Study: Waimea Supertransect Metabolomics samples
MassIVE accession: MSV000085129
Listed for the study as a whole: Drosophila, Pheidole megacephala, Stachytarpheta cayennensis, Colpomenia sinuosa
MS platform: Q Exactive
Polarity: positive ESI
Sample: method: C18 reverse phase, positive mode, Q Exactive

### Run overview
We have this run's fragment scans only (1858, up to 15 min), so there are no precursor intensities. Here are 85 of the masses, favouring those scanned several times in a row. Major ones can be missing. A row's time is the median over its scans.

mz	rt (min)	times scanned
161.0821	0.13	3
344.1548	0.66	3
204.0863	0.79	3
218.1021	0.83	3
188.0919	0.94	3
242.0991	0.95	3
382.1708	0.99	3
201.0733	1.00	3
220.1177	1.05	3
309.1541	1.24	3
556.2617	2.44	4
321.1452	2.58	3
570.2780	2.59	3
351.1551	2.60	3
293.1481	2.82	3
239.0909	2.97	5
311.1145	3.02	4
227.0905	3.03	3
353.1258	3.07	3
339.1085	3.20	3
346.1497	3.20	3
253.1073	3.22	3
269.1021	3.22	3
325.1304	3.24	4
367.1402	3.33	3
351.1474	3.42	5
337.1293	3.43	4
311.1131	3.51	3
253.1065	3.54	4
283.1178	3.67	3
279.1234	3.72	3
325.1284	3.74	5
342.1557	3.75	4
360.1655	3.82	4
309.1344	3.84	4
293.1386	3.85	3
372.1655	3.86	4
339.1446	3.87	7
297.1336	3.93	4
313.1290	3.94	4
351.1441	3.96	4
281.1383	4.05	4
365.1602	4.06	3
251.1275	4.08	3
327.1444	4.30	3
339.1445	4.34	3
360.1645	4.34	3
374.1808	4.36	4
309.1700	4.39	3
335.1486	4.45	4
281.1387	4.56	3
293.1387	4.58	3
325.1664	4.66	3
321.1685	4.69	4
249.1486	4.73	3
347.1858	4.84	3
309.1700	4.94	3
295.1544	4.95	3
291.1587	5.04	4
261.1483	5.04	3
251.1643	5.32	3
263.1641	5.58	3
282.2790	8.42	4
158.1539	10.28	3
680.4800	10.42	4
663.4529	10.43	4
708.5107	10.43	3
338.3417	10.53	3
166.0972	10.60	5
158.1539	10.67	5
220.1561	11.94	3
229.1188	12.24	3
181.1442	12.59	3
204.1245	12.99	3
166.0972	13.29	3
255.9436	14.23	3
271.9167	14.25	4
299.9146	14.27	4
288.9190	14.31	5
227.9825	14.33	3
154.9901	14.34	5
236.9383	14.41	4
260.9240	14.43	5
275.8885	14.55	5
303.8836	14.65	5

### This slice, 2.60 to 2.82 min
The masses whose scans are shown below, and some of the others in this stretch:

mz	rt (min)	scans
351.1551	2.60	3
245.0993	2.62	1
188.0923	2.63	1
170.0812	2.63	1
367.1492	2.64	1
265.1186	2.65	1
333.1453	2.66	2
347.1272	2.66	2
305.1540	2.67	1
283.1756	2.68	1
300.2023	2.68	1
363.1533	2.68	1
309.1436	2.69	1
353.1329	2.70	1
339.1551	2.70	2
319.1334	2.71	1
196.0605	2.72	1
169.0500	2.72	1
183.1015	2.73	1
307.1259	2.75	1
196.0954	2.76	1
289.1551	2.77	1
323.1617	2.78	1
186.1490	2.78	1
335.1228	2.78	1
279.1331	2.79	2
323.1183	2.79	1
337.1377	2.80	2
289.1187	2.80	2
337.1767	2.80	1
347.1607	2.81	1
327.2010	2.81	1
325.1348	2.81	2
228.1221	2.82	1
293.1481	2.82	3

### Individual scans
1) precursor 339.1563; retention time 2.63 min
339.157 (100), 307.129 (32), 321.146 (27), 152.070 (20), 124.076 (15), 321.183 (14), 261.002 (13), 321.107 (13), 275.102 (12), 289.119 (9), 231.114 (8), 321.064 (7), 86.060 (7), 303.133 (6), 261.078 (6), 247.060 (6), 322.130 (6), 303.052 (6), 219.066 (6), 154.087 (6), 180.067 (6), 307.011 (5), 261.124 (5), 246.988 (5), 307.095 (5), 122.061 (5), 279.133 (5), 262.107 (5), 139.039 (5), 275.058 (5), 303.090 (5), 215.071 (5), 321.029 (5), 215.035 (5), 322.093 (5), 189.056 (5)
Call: Ion formula probably C16H23N2O6+. This scan alone may not settle the call.
Assigned peaks: m/z 339.157 C16H23N2O6+ (precursor) | m/z 322.130 C16H20NO6+ (NH3 lost) | m/z 321.146 C16H21N2O5+ (H2O lost) | m/z 307.129 C15H19N2O5+ (CH4O lost) | m/z 289.119 C15H17N2O4+ | m/z 279.133 C14H19N2O4+ (C2H4O2 lost) | m/z 275.102 C14H15N2O4+ | m/z 262.107 C14H16NO4+ (C2H7NO2 lost) | m/z 261.124 C14H17N2O3+ (C2H6O3 lost) | m/z 261.078 C14H13O5+ | m/z 247.060 C13H11O5+ | m/z 231.114 C13H15N2O2+ | m/z 219.066 C12H11O4+ | m/z 215.071 C13H11O3+ | m/z 189.056 C11H9O3+ | m/z 180.067 C9H10NO3+ | m/z 154.087 C8H12NO2+ | m/z 152.070 C8H10NO2+ | m/z 139.039 C7H7O3+ | m/z 124.076 C7H10NO+ | m/z 122.061 C7H8NO+ | m/z 86.060 C4H8NO+

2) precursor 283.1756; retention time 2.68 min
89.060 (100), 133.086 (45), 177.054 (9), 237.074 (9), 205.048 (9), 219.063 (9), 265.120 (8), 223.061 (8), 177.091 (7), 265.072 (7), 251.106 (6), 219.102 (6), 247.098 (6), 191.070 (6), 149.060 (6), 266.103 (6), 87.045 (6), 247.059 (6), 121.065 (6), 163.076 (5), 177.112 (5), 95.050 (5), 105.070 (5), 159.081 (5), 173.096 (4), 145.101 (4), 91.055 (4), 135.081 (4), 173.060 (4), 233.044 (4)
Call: [M+H]+ of C12H26O7; best candidate, uncertain: Hexaethylene glycol, OCCOCCOCCOCCOCCOCCO. Likely class: Organooxygen compounds.
Ranked candidates for C12H26O7 [M+H]+: Hexaethylene glycol, OCCOCCOCCOCCOCCOCCO (0.61) | other (0.39)
Assigned peaks: m/z 177.112 C8H17O4+ | m/z 149.060 C9H9O2+ | m/z 145.101 C11H13+ | m/z 135.081 C9H11O+ | m/z 133.086 C6H13O3+ | m/z 121.065 C8H9O+ | m/z 105.070 C8H9+ | m/z 95.050 C6H7O+ | m/z 91.055 C7H7+ | m/z 89.060 C4H9O2+ | m/z 87.045 C4H7O2+

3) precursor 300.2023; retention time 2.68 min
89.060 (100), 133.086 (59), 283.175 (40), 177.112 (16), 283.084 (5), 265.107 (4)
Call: Elutes with scan 2, and the two masses fit one molecule, C12H26O7, as [M+H]+ there and [M+NH4]+ here. [M+NH4]+ of C12H26O7: Hexaethylene glycol, OCCOCCOCCOCCOCCOCCO. Likely class: Organooxygen compounds.
Ranked candidates for C12H26O7 [M+NH4]+: Hexaethylene glycol, OCCOCCOCCOCCOCCOCCO (0.94) | other (0.06)
Assigned peaks: m/z 283.175 C12H27O7+ (NH3 lost) | m/z 133.086 C6H13O3+ | m/z 89.060 C4H9O2+

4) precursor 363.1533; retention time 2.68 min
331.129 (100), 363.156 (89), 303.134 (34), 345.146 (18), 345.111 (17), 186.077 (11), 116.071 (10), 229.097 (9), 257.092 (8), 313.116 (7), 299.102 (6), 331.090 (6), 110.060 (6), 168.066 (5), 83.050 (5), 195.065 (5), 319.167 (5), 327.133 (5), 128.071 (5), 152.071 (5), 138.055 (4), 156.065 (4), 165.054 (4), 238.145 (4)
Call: Ion formula probably C18H23N2O6+. This scan alone may not settle the call.
Assigned peaks: m/z 363.156 C18H23N2O6+ (precursor) | m/z 345.146 C18H21N2O5+ (H2O lost) | m/z 331.129 C17H19N2O5+ (CH4O lost) | m/z 319.167 C17H23N2O4+ (CO2 lost) | m/z 303.134 C16H19N2O4+ (C2H4O2 lost) | m/z 299.102 C16H15N2O4+ | m/z 257.092 C14H13N2O3+ | m/z 238.145 C13H20NO3+ | m/z 229.097 C13H13N2O2+ | m/z 195.065 C10H11O4+ | m/z 186.077 C8H12NO4+ | m/z 168.066 C8H10NO3+ | m/z 156.065 C7H10NO3+ | m/z 152.071 C8H10NO2+ | m/z 138.055 C7H8NO2+ | m/z 128.071 C6H10NO2+ | m/z 116.071 C5H10NO2+ | m/z 110.060 C6H8NO+ | m/z 83.050 C5H7O+

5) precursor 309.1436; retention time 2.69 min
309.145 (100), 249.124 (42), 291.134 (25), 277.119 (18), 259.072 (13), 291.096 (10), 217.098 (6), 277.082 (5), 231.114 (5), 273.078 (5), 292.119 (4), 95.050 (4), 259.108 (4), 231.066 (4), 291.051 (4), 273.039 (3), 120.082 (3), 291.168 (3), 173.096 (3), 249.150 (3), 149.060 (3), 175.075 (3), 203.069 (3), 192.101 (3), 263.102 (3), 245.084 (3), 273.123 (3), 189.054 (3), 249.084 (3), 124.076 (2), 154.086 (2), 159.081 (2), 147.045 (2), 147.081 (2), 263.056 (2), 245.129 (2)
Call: Ion formula probably C15H21N2O5+.
Assigned peaks: m/z 309.145 C15H21N2O5+ (precursor) | m/z 292.119 C15H18NO5+ (NH3 lost) | m/z 291.134 C15H19N2O4+ (H2O lost) | m/z 277.119 C14H17N2O4+ (CH4O lost) | m/z 273.123 C15H17N2O3+ (2 H2O lost) | m/z 263.102 C13H15N2O4+ (C2H6O lost) | m/z 259.108 C14H15N2O3+ | m/z 249.124 C13H17N2O3+ (C2H4O2 lost) | m/z 245.129 C14H17N2O2+ (CH2O2 + H2O lost) | m/z 231.114 C13H15N2O2+ (C2H6O3 lost) | m/z 231.066 C13H11O4+ | m/z 217.098 C12H13N2O2+ (C3H8O3 lost) | m/z 189.054 C11H9O3+ | m/z 175.075 C11H11O2+ | m/z 173.096 C12H13O+ | m/z 159.081 C11H11O+ | m/z 154.086 C8H12NO2+ | m/z 149.060 C9H9O2+ | m/z 147.081 C10H11O+ | m/z 147.045 C9H7O2+ | m/z 124.076 C7H10NO+ | m/z 120.082 C8H10N+ | m/z 95.050 C6H7O+

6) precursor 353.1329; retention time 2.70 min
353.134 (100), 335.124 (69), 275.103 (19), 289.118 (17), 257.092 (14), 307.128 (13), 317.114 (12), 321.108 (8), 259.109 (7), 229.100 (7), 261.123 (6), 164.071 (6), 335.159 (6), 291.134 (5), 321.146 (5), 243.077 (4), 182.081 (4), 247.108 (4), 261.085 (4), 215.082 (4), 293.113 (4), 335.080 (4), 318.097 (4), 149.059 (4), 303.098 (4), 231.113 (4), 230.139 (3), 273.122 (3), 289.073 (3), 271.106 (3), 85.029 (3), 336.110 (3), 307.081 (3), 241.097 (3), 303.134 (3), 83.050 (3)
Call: Ion C16H21N2O7+, likely [M+H]+ of C16H20N2O7; structure open.
Assigned peaks: m/z 353.134 C16H21N2O7+ (precursor) | m/z 336.110 C16H18NO7+ (NH3 lost) | m/z 335.124 C16H19N2O6+ (H2O lost) | m/z 321.108 C15H17N2O6+ (CH4O lost) | m/z 318.097 C16H16NO6+ (H2O + NH3 lost) | m/z 317.114 C16H17N2O5+ (2 H2O lost) | m/z 307.128 C15H19N2O5+ (CH2O2 lost) | m/z 307.081 C15H15O7+ (CH6N2 lost) | m/z 303.098 C15H15N2O5+ | m/z 293.113 C14H17N2O5+ (C2H4O2 lost) | m/z 291.134 C15H19N2O4+ (CH2O3 lost) | m/z 289.118 C15H17N2O4+ (CH2O2 + H2O lost) | m/z 289.073 C15H13O6+ | m/z 275.103 C14H15N2O4+ (C2H6O3 lost) | m/z 261.123 C14H17N2O3+ (C2H4O4 lost) | m/z 259.109 C14H15N2O3+ (C2H6O4 lost) | m/z 257.092 C14H13N2O3+ | m/z 247.108 C13H15N2O3+ | m/z 243.077 C13H11N2O3+ | m/z 241.097 C14H13N2O2+ | m/z 231.113 C13H15N2O2+ | m/z 215.082 C12H11N2O2+ | m/z 182.081 C9H12NO3+ | m/z 164.071 C9H10NO2+ | m/z 149.059 C9H9O2+ | m/z 85.029 C4H5O2+ | m/z 83.050 C5H7O+

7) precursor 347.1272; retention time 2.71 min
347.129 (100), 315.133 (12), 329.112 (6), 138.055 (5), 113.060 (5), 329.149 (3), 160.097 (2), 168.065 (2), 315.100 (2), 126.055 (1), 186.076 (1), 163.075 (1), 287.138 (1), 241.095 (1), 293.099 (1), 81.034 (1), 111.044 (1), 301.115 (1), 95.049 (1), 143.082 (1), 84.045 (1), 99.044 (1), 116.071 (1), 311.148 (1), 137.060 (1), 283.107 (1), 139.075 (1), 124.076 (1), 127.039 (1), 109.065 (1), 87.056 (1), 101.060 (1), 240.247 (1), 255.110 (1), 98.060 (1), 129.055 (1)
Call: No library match. No confident formula. Fragments with one fitting formula: 143.082 C6H11N2O2+, 116.071 C5H10NO2+, 113.060 C6H9O2+, 87.056 C3H7N2O+, 84.045 C4H6NO+, 81.034 C5H5O+.

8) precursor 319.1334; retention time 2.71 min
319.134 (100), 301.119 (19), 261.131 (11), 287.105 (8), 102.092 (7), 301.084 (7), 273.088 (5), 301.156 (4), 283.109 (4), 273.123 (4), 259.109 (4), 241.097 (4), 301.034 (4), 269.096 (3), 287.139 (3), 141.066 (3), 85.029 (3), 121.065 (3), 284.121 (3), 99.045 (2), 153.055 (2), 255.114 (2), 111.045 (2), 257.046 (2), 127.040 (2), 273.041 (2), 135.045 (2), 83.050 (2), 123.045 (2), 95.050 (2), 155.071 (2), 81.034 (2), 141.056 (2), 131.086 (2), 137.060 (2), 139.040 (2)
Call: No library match. No confident formula. Fragments with one fitting formula: 155.071 C8H11O3+, 141.066 C6H9N2O2+, 141.056 C7H9O3+, 139.040 C7H7O3+, 131.086 C10H11+, 127.040 C6H7O3+, 123.045 C7H7O2+, 111.045 C6H7O2+, 102.092 C5H12NO+, 99.045 C5H7O2+, 95.050 C6H7O+, 85.029 C4H5O2+, 83.050 C5H7O+, 81.034 C5H5O+.

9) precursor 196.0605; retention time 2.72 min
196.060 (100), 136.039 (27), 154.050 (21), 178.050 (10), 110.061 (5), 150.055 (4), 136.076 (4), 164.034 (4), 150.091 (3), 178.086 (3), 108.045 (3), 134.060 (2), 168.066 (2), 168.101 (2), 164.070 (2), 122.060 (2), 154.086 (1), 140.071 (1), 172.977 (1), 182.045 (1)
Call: Ion C9H10NO4+, likely [M+H]+ of C9H9NO4; structure open.
Assigned peaks: m/z 196.060 C9H10NO4+ (precursor) | m/z 182.045 C8H8NO4+ (CH2 lost) | m/z 178.050 C9H8NO3+ (H2O lost) | m/z 168.066 C8H10NO3+ (CO lost) | m/z 154.050 C7H8NO3+ (C2H2O lost) | m/z 150.055 C8H8NO2+ (CH2O2 lost) | m/z 140.071 C7H10NO2+ (C2O2 lost) | m/z 136.039 C7H6NO2+ (C2H4O2 lost) | m/z 134.060 C8H8NO+ (CH2O3 lost) | m/z 122.060 C7H8NO+ (C2H2O3 lost) | m/z 110.061 C6H8NO+ (C3H2O3 lost) | m/z 108.045 C6H6NO+ (C3H4O3 lost)

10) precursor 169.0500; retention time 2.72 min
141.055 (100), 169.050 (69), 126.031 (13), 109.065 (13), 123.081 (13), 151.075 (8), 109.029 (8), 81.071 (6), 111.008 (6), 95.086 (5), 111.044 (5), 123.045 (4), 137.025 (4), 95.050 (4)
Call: [M+H]+ of C8H8O4; best candidate, uncertain: 2,6-Dimethoxyquinone, COC1=CC(=O)C=C(OC)C1=O. Likely class: Organooxygen compounds.
Ranked candidates for C8H8O4 [M+H]+: 2,6-Dimethoxyquinone, COC1=CC(=O)C=C(OC)C1=O (0.66) | 2,5-Dimethoxy-1,4-benzoquinone, COC1=CC(=O)C(OC)=CC1=O (0.08) | 4,5-dimethoxycyclohexa-3,5-diene-1,2-dione, COC1=CC(=O)C(=O)C=C1OC (0.07) | 3,5-dimethoxycyclohexa-3,5-diene-1,2-dione, COC1=CC(=O)C(=O)C(OC)=C1 (0.03) | other (0.16)
Assigned peaks: m/z 169.050 C8H9O4+ (precursor) | m/z 141.055 C7H9O3+ (CO lost) | m/z 137.025 C7H5O3+ (CH4O lost) | m/z 126.031 C6H6O3+• | m/z 123.045 C7H7O2+ (CH2O2 lost) | m/z 111.044 C6H7O2+ (C2H2O2 lost) | m/z 111.008 C5H3O3+ (C3H6O lost) | m/z 109.029 C6H5O2+ (C2H4O2 lost) | m/z 95.050 C6H7O+ (C2H2O3 lost) | m/z 81.071 C6H9+ (C2O4 lost)

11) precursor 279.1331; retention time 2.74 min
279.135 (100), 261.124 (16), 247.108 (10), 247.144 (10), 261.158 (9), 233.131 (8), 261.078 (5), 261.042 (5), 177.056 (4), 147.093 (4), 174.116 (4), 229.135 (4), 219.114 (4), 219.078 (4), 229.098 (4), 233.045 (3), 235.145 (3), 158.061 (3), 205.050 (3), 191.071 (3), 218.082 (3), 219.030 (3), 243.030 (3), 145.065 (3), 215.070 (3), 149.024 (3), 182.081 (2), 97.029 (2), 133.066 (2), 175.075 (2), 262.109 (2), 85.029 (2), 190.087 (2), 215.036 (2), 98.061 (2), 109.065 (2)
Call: Ion formula probably C14H19N2O4+. This scan alone may not settle the call.
Assigned peaks: m/z 279.135 C14H19N2O4+ (precursor) | m/z 262.109 C14H16NO4+ (NH3 lost) | m/z 261.124 C14H17N2O3+ (H2O lost) | m/z 247.108 C13H15N2O3+ (CH4O lost) | m/z 235.145 C13H19N2O2+ (CO2 lost) | m/z 233.131 C13H17N2O2+ (CH2O2 lost) | m/z 229.098 C13H13N2O2+ | m/z 219.114 C12H15N2O2+ (C2H4O2 lost) | m/z 219.078 C11H11N2O3+ (C3H8O lost) | m/z 218.082 C12H12NO3+ (C2H7NO lost) | m/z 215.070 C13H11O3+ | m/z 205.050 C11H9O4+ (C3H10N2 lost) | m/z 191.071 C11H11O3+ (C3H8N2O lost) | m/z 190.087 C11H12NO2+ (C3H7NO2 lost) | m/z 182.081 C9H12NO3+ (C5H7NO lost) | m/z 177.056 C10H9O3+ | m/z 175.075 C11H11O2+ | m/z 174.116 C11H14N2+• | m/z 158.061 C10H8NO+ | m/z 149.024 C8H5O3+ | m/z 147.093 C9H11N2+ | m/z 145.065 C10H9O+ | m/z 133.066 C9H9O+ | m/z 109.065 C7H9O+ | m/z 98.061 C5H8NO+ | m/z 97.029 C5H5O2+ | m/z 85.029 C4H5O2+

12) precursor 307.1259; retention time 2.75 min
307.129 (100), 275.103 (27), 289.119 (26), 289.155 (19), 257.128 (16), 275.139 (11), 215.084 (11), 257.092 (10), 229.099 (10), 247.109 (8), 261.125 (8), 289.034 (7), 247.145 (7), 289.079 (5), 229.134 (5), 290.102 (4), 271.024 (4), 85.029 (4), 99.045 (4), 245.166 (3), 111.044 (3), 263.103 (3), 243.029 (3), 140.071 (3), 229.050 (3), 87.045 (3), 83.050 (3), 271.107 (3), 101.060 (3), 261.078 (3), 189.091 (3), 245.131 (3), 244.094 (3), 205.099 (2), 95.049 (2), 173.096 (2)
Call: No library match. No confident formula. Neutral losses: 2 H2O to 271.107. Fragments with one fitting formula: 101.060 C5H9O2+, 99.045 C5H7O2+, 87.045 C4H7O2+, 85.029 C4H5O2+, 83.050 C5H7O+.

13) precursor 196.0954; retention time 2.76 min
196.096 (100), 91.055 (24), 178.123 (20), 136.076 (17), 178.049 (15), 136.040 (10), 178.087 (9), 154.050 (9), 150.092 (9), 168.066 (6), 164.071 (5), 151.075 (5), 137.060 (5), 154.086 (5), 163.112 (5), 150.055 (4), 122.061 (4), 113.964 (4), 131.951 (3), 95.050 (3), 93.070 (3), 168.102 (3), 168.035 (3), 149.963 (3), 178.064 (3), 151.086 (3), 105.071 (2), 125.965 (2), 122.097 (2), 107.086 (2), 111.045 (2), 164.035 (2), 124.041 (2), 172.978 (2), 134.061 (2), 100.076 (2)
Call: Ion formula probably C10H14NO3+. This spectrum alone may not be enough to confirm it.
Assigned peaks: m/z 196.096 C10H14NO3+ (precursor) | m/z 178.087 C10H12NO2+ (H2O lost) | m/z 178.064 C10H10O3+• | m/z 168.102 C9H14NO2+ (CO lost) | m/z 168.066 C8H10NO3+ (C2H4 lost) | m/z 164.071 C9H10NO2+ (CH4O lost) | m/z 154.086 C8H12NO2+ (C2H2O lost) | m/z 154.050 C7H8NO3+ (C3H6 lost) | m/z 151.075 C9H11O2+ (CH3NO lost) | m/z 150.092 C9H12NO+ (CH2O2 lost) | m/z 150.055 C8H8NO2+ (C2H6O lost) | m/z 137.060 C8H9O2+ (C2H5NO lost) | m/z 136.076 C8H10NO+ (C2H4O2 lost) | m/z 136.040 C7H6NO2+ (C3H8O lost) | m/z 134.061 C8H8NO+ (C2H6O2 lost) | m/z 122.097 C8H12N+ (C2H2O3 lost) | m/z 122.061 C7H8NO+ (C3H6O2 lost) | m/z 111.045 C6H7O2+ (C4H7NO lost) | m/z 107.086 C8H11+ (C2H3NO3 lost) | m/z 105.071 C8H9+ (C2H5NO3 lost) | m/z 100.076 C5H10NO+ (C5H4O2 lost) | m/z 95.050 C6H7O+ | m/z 93.070 C7H9+ | m/z 91.055 C7H7+

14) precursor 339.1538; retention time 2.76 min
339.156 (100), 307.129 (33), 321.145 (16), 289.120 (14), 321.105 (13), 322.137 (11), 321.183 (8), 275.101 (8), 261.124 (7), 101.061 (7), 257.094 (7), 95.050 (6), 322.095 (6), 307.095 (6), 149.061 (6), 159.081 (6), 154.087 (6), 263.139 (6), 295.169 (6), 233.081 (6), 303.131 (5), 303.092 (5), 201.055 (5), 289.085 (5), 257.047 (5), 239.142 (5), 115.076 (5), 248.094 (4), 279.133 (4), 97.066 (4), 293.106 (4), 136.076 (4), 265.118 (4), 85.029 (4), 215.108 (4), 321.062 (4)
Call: Ion formula probably C16H23N2O6+. Another ion of the same compound would help confirm this.
Assigned peaks: m/z 339.156 C16H23N2O6+ (precursor) | m/z 321.145 C16H21N2O5+ (H2O lost) | m/z 307.129 C15H19N2O5+ (CH4O lost) | m/z 289.120 C15H17N2O4+ | m/z 279.133 C14H19N2O4+ (C2H4O2 lost) | m/z 265.118 C13H17N2O4+ (C3H6O2 lost) | m/z 263.139 C14H19N2O3+ (C2H4O3 lost) | m/z 261.124 C14H17N2O3+ (C2H6O3 lost) | m/z 257.094 C14H13N2O3+ | m/z 248.094 C13H14NO4+ (C3H9NO2 lost) | m/z 233.081 C13H13O4+ | m/z 215.108 C14H15O2+ | m/z 159.081 C11H11O+ | m/z 154.087 C8H12NO2+ | m/z 149.061 C9H9O2+ | m/z 136.076 C8H10NO+ | m/z 115.076 C6H11O2+ | m/z 101.061 C5H9O2+ | m/z 97.066 C6H9O+ | m/z 95.050 C6H7O+ | m/z 85.029 C4H5O2+

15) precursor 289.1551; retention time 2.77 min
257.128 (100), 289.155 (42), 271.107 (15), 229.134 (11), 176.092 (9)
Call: [M+H]+ of C16H20N2O3; best candidate, uncertain: COC(=O)c1ccc(C)cc1C1=NC(C)(C(C)C)C(=O)N1.
Ranked candidates for C16H20N2O3 [M+H]+: COC(=O)c1ccc(C)cc1C1=NC(C)(C(C)C)C(=O)N1 (0.61) | Imazamethabenz methyl (meta), COC(=O)c1cc(C)ccc1C1=NC(C)(C(C)C)C(=O)N1 (0.16) | Rollipyrrole, C=CC1=C(C)C(=O)NC1(C=C1NC(=O)C(CC)=C1C)OC (0.06) | CCC1=C(C)C(=O)NC1=Cc1[nH]c(C)c(C(=O)OC)c1C (0.04) | other (0.13)
Assigned peaks: m/z 289.155 C16H21N2O3+ (precursor) | m/z 257.128 C15H17N2O2+ (CH4O lost) | m/z 229.134 C14H17N2O+ (C2H4O2 lost)

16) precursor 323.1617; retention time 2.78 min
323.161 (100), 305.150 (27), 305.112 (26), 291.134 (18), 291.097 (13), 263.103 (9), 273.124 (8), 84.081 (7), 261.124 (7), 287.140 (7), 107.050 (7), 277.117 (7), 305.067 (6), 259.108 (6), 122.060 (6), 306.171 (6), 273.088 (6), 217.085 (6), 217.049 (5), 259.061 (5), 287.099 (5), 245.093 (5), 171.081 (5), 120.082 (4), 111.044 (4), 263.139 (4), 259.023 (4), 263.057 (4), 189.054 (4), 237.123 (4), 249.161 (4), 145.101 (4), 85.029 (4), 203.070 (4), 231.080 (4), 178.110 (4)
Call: Ion formula probably C16H23N2O5+. Another ion of the same compound would help confirm this.
Assigned peaks: m/z 323.161 C16H23N2O5+ (precursor) | m/z 305.150 C16H21N2O4+ (H2O lost) | m/z 291.134 C15H19N2O4+ (CH4O lost) | m/z 287.140 C16H19N2O3+ (2 H2O lost) | m/z 273.124 C15H17N2O3+ | m/z 263.139 C14H19N2O3+ (C2H4O2 lost) | m/z 263.103 C13H15N2O4+ (C3H8O lost) | m/z 261.124 C14H17N2O3+ (C2H6O2 lost) | m/z 259.108 C14H15N2O3+ | m/z 249.161 C14H21N2O2+ (C2H2O3 lost) | m/z 245.093 C13H13N2O3+ | m/z 237.123 C12H17N2O3+ (C4H6O2 lost) | m/z 203.070 C12H11O3+ | m/z 178.110 C10H14N2O+• | m/z 171.081 C12H11O+ | m/z 145.101 C11H13+ | m/z 122.060 C7H8NO+ | m/z 120.082 C8H10N+ | m/z 111.044 C6H7O2+ | m/z 107.050 C7H7O+ | m/z 85.029 C4H5O2+ | m/z 84.081 C5H10N+

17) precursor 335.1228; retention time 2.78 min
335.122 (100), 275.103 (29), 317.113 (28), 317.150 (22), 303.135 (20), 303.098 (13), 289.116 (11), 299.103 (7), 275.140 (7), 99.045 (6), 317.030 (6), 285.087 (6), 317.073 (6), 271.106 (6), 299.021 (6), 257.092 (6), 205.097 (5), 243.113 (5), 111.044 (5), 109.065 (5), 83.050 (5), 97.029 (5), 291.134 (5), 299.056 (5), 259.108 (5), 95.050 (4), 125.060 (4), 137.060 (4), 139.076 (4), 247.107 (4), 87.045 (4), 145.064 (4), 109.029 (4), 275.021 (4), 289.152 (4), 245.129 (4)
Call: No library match. No confident formula. Neutral losses: H2O to 317.113, CH4O to 303.098, 2 H2O to 299.103, C2H4O2 to 275.103. Fragments with one fitting formula: 109.029 C6H5O2+, 99.045 C5H7O2+, 97.029 C5H5O2+, 87.045 C4H7O2+.

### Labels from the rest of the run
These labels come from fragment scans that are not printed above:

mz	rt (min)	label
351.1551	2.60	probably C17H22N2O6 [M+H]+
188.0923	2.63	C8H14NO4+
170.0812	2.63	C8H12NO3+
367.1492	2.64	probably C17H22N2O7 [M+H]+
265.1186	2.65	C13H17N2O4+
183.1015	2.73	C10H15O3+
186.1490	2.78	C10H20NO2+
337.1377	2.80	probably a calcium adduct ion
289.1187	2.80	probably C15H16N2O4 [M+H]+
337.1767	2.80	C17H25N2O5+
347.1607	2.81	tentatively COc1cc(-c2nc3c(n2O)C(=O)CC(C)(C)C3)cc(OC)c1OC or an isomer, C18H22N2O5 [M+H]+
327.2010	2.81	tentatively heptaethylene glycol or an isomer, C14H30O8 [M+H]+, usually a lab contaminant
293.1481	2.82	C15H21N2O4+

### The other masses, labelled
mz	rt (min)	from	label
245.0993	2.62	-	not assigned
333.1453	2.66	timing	probably [M+H-H2O]+ of the molecule that gives 351.1551 (C17H22N2O6)
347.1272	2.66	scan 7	not assigned
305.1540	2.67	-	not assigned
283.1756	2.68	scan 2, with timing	probably [M+H]+ of the molecule that gives 300.2023 (Hexaethylene glycol), usually a lab contaminant
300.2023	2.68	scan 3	Hexaethylene glycol, C12H26O7 [M+NH4]+, usually a lab contaminant
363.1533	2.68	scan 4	tentatively C18H23N2O6+
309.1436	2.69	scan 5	tentatively C15H21N2O5+
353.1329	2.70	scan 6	probably C16H20N2O7 [M+H]+
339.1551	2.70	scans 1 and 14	tentatively C16H23N2O6+
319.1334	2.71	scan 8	not assigned
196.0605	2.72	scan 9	probably C9H9NO4 [M+H]+
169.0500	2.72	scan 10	tentatively 2,6-Dimethoxyquinone, C8H8O4 [M+H]+
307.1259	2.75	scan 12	not assigned
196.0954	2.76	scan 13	tentatively C10H14NO3+
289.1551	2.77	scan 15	tentatively COC(=O)c1ccc(C)cc1C1=NC(C)(C(C)C)C(=O)N1, C16H20N2O3 [M+H]+
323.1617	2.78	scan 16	tentatively C16H23N2O5+
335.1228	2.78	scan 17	not assigned
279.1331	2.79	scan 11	tentatively C14H19N2O4+
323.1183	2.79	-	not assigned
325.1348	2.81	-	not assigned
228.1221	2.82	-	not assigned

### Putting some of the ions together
- At 2.60 min, 2 masses probably come from one molecule, C17H22N2O6: 351.1551 [M+H]+ and 333.1453 [M+H-H2O]+.
- At 2.68 min, 2 masses probably come from one molecule, Hexaethylene glycol (C12H26O7), usually a lab contaminant: 300.2023 [M+NH4]+ and 283.1756 [M+H]+.